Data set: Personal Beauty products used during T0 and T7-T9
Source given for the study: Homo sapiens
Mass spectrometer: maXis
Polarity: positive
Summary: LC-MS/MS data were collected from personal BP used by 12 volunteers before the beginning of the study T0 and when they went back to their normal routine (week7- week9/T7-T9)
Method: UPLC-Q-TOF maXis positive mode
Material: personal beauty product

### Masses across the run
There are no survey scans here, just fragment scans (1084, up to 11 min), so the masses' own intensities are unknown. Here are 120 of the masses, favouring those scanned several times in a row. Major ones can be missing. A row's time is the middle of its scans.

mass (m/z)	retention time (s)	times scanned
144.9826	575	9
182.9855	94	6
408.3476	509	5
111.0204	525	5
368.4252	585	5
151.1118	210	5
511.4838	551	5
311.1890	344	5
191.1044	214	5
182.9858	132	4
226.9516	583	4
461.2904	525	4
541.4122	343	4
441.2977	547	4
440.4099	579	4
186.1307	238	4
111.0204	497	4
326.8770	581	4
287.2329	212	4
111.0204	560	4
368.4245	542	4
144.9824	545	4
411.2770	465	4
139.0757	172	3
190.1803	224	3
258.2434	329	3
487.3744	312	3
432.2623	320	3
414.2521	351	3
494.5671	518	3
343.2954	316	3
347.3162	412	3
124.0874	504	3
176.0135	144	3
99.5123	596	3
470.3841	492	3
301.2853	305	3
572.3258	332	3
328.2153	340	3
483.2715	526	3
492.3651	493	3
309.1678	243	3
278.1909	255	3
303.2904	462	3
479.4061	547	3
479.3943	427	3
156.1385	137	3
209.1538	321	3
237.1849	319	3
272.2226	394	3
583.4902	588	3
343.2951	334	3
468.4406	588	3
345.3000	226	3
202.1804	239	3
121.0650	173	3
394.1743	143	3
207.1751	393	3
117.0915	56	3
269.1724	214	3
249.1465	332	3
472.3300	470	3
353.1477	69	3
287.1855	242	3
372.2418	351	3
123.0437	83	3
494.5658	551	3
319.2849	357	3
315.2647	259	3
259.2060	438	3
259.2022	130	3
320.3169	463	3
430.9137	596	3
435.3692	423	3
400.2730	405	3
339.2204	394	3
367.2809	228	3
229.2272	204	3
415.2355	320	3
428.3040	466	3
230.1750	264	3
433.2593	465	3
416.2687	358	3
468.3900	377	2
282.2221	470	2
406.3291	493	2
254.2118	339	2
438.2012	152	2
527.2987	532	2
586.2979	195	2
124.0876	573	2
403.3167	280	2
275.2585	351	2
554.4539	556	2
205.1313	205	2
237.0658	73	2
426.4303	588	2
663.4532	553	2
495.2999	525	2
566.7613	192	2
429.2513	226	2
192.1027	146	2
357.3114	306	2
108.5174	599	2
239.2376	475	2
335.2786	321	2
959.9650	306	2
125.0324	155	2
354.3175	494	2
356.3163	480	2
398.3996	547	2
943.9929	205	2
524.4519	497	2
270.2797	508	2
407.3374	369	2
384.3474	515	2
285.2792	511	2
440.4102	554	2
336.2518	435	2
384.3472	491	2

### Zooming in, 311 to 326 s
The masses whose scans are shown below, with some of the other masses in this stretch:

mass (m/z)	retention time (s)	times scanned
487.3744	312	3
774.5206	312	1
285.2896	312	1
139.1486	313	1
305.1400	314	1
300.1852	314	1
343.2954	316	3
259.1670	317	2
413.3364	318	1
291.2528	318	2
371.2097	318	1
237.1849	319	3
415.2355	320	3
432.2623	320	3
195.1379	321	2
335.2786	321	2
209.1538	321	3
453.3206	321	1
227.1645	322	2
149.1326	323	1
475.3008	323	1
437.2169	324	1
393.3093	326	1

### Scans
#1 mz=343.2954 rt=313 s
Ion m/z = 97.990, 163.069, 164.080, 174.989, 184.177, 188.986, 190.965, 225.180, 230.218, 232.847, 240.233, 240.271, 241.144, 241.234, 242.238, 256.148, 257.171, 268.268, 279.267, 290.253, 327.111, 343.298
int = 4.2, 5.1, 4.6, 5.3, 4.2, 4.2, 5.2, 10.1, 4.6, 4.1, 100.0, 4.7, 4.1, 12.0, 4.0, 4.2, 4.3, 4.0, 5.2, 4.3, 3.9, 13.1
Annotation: Ion formula probably C19H39N2O3+. Likely class: Carboxylic acids and derivatives.
Annotated peaks: 343.298 precursor; 240.233 C15H30NO+

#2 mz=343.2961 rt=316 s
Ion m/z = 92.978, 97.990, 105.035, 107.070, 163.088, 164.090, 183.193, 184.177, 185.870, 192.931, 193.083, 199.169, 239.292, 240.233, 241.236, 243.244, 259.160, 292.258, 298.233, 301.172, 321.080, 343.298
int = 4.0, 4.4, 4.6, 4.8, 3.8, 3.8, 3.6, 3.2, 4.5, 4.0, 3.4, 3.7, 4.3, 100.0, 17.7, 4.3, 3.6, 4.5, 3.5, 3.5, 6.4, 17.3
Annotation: Ion formula probably C19H39N2O3+. Likely class: Carboxylic acids and derivatives.
Annotated peaks: 343.298 precursor; 243.244 C14H31N2O+; 240.233 C15H30NO+; 107.070 C4H11O3+

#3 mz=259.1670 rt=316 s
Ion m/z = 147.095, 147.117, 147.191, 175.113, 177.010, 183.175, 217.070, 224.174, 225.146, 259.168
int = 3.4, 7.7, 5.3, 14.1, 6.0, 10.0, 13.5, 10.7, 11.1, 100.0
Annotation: The ion is C15H24NaO2+. This ion alone may not settle the call.

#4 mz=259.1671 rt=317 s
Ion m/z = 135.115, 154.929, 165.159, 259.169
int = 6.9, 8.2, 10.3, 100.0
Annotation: The ion is C15H24NaO2+. This ion alone may not settle the call.

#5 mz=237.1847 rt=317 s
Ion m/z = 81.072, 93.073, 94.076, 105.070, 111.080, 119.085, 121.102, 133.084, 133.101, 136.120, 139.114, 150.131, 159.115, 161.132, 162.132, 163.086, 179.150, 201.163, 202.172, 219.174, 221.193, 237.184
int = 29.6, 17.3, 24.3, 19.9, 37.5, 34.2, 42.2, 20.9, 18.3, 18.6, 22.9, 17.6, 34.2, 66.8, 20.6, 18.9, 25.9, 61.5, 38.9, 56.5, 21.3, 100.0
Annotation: The ion is C15H25O2+.

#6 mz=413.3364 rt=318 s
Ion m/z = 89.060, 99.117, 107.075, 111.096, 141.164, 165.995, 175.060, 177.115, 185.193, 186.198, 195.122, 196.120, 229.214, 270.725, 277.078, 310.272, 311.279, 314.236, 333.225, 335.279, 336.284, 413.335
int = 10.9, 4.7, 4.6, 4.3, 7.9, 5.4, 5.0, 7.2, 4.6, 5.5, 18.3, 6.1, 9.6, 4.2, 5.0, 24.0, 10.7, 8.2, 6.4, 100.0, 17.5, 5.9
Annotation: Formula candidates: C23H45N2O4+, score 0.22. Low-mass fragments fit 141.164 C10H21+, 89.060 C4H9O2+.

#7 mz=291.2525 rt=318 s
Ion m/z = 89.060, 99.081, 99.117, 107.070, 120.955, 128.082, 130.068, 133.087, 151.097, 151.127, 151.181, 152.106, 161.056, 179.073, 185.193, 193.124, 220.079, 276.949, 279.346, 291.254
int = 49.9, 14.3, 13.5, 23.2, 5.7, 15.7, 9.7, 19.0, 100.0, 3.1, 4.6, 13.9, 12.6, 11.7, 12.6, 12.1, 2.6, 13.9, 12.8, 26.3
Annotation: C16H35O4+; most likely C16H34O4 as [M+H]+. No structure assigned.
Annotated peaks: 291.254 precursor; 151.097 C6H15O4+; 107.070 C4H11O3+; 99.117 C7H15+; 99.081 C6H11O+

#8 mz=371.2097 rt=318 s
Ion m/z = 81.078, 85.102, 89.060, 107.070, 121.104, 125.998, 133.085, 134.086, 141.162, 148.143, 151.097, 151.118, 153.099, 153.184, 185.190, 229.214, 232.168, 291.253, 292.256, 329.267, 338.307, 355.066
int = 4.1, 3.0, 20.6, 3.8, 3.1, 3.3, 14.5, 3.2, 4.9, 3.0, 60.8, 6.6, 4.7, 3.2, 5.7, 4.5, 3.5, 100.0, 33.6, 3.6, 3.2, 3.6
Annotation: Tentatively 2-[2-(2-decoxyethoxy)ethoxy]ethyl hydrogen sulfate, CCCCCCCCCCOCCOCCOCCOS(=O)(=O)O or a related isomer (C16H34O7S, [M+H]+). Likely class: Organic sulfuric acids and derivatives.
Annotated peaks: 291.253 C16H35O4+ (loss of SO3); 185.190 C12H25O+; 151.097 C6H15O4+; 133.085 C6H13O3+; 89.060 C4H9O2+

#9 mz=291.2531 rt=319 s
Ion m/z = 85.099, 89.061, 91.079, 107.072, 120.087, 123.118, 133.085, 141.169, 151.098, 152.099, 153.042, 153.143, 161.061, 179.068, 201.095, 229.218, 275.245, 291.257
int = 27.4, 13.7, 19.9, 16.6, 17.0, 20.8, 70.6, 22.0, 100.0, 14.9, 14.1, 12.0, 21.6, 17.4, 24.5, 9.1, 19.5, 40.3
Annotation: C16H35O4+; most likely C16H34O4 as [M+H]+. No structure assigned. Much of the strong signal is not assigned to this ion.

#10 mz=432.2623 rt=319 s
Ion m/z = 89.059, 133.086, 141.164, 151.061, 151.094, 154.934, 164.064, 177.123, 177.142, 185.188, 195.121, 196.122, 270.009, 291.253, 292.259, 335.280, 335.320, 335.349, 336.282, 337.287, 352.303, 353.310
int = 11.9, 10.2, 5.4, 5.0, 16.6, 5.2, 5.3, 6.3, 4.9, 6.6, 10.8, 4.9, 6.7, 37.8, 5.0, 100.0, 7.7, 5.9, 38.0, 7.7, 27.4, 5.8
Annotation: Neutral losses: SO3 to 352.303. Low-mass fragments fit 141.164 C10H21+, 89.059 C4H9O2+.

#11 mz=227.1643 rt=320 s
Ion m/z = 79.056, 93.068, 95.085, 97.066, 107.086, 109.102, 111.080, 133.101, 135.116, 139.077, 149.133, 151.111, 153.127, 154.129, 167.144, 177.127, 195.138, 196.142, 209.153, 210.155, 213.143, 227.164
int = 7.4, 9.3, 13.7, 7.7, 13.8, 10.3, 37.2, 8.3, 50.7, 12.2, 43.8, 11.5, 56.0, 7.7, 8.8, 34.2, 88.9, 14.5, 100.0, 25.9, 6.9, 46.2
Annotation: The ion is C13H23O3+.
Annotated peaks: 227.164 precursor; 209.153 C13H21O2+ (loss of H2O); 195.138 C12H19O2+ (loss of CH4O); 177.127 C12H17O+; 167.144 C11H19O+ (loss of C2H4O2); 153.127 C10H17O+ (loss of C3H6O2); 151.111 C10H15O+ (loss of C3H8O2); 149.133 C11H17+ (loss of C2H6O3); 135.116 C10H15+ (loss of C3H8O3); 133.101 C10H13+; 111.080 C7H11O+; 109.102 C8H13+; 107.086 C8H11+; 97.066 C6H9O+; 95.085 C7H11+

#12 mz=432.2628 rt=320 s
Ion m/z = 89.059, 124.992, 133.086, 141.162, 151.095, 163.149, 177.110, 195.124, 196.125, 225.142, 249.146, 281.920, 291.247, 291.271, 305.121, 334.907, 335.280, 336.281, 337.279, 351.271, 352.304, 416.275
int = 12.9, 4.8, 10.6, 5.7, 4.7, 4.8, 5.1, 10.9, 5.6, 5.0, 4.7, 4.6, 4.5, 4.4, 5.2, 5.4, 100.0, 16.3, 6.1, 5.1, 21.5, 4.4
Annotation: Neutral losses: SO3 to 352.304. Low-mass fragments fit 89.059 C4H9O2+.

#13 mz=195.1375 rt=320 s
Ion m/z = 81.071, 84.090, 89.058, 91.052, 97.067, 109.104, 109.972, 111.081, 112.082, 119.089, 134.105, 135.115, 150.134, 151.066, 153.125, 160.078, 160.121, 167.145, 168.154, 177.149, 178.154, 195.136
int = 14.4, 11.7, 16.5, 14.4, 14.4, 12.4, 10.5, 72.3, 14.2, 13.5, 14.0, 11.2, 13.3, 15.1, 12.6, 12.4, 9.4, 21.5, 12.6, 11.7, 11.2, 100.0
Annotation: The ion is C12H19O2+. Possibly formed in the source.

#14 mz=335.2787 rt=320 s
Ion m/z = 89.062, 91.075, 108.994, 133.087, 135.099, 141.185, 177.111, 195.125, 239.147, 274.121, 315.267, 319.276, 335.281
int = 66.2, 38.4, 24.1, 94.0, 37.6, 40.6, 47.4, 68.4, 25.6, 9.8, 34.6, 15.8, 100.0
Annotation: Ion formula probably C18H39O5+. This scan alone may not settle the call. Much of the strong signal is not assigned to this ion.

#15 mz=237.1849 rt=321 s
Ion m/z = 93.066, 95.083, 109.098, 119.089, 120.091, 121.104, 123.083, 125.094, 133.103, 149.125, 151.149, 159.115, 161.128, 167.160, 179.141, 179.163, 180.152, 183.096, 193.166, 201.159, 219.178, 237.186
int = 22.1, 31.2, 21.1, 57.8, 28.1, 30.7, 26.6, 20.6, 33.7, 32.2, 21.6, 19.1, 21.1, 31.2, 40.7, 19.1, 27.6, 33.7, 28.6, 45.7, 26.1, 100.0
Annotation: The ion is C15H25O2+. Much of the strong signal is not assigned to this ion.

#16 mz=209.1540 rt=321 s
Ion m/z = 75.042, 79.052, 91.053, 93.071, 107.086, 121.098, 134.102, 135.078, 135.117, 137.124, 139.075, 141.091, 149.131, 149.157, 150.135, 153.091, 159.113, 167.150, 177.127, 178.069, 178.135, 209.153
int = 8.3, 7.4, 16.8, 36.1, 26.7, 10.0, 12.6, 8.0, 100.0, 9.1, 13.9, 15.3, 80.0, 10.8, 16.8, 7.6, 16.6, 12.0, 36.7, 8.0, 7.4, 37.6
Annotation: The ion is C13H21O2+. This scan alone may not settle the call.

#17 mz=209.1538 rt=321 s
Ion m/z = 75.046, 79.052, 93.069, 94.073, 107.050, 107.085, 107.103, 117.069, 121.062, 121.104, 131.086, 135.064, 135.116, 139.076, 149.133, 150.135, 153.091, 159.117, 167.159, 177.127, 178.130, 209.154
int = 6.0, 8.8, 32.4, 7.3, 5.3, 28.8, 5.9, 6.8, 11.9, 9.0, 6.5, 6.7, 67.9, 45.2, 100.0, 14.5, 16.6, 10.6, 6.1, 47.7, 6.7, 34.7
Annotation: The ion is C13H21O2+.
Annotated peaks: 209.154 precursor; 177.127 C12H17O+ (loss of CH4O); 159.117 C12H15+; 153.091 C9H13O2+ (loss of C4H8); 149.133 C11H17+ (loss of C2H4O2); 139.076 C8H11O2+ (loss of C5H10); 135.116 C10H15+ (loss of C3H6O2); 131.086 C10H11+; 107.085 C8H11+; 107.050 C7H7O+; 93.069 C7H9+

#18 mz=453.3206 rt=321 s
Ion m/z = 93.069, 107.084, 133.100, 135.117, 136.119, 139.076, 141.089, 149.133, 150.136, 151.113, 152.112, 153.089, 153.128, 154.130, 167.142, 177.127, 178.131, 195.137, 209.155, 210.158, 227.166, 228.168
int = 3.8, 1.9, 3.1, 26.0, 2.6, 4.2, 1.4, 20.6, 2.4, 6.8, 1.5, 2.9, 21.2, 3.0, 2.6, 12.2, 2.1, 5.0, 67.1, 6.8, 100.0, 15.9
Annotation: The ion is C26H45O6+.
Annotated peaks: 227.166 C13H23O3+; 209.155 C13H21O2+; 195.137 C12H19O2+; 177.127 C12H17O+; 153.128 C10H17O+; 151.113 C10H15O+; 149.133 C11H17+; 139.076 C8H11O2+; 135.117 C10H15+

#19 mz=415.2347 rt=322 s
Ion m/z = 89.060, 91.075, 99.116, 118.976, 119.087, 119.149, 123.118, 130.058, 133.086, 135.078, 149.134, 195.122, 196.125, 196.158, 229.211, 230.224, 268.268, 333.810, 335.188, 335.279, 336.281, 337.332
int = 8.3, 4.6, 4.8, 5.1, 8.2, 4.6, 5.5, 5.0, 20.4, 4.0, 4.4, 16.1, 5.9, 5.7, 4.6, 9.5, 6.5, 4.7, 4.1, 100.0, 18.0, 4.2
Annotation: Neutral losses: SO3 to 335.279. Low-mass fragments fit 89.060 C4H9O2+.

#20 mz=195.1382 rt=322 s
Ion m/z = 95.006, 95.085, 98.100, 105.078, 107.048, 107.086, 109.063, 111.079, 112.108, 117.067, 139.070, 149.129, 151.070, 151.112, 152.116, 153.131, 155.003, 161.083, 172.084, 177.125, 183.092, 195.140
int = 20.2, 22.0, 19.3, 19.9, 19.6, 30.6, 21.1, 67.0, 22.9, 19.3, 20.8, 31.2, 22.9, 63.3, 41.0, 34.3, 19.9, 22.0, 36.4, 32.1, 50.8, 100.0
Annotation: The ion is C12H19O2+. Possibly formed in the source. Much of the strong signal is not assigned to this ion.

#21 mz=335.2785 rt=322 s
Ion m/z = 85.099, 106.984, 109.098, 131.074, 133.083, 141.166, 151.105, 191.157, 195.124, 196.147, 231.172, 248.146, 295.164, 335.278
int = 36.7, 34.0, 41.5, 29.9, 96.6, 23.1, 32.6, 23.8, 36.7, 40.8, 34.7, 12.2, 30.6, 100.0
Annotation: Ion formula probably C18H39O5+. This scan alone may not settle the call. Much of the strong signal is not assigned to this ion.

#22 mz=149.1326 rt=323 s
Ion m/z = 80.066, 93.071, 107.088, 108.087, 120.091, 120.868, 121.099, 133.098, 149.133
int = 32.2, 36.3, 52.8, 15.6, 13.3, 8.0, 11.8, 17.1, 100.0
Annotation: Ion formula probably C11H17+. Possibly formed in the source. Much of the strong signal is not assigned to this ion.

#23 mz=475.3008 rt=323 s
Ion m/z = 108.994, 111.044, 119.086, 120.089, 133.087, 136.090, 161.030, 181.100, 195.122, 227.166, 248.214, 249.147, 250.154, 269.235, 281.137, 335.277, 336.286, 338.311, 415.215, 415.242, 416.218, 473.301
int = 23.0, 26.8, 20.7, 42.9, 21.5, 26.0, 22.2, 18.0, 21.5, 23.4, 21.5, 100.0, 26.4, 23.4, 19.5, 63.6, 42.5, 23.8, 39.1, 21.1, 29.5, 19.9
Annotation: Ion formula probably C26H44NaO6+. This ion alone may not settle the call.

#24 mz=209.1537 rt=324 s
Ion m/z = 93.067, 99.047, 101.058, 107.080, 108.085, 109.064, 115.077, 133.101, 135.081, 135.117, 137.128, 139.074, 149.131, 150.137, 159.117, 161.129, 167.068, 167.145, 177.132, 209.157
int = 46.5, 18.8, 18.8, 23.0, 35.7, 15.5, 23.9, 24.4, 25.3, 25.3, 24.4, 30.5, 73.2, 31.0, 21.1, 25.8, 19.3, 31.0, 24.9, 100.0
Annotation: Low-mass fragments fit 135.117 C10H15+, 135.081 C9H11O+, 133.101 C10H13+.

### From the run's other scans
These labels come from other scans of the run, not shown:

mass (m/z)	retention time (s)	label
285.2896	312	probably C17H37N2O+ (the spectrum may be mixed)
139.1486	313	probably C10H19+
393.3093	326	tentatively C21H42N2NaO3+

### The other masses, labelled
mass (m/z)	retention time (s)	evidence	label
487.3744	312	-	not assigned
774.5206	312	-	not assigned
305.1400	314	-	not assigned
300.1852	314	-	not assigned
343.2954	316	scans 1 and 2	tentatively C19H39N2O3+
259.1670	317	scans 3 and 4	probably C15H24NaO2+
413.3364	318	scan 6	not assigned
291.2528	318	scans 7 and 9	probably C16H34O4 [M+H]+
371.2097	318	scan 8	tentatively 2-[2-(2-decoxyethoxy)ethoxy]ethyl hydrogen sulfate or an isomer, C16H34O7S [M+H]+, usually a lab contaminant
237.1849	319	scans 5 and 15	probably C15H25O2+
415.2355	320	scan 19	not assigned
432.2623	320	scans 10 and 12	not assigned
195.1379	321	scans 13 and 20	probably C12H19O2+
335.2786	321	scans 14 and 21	tentatively C18H39O5+ (the spectrum may be mixed)
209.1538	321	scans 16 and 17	probably C13H21O2+
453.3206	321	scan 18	C26H45O6+
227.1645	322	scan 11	C13H23O3+
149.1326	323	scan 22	tentatively C11H17+ (the spectrum may be mixed)
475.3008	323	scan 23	tentatively C26H44NaO6+
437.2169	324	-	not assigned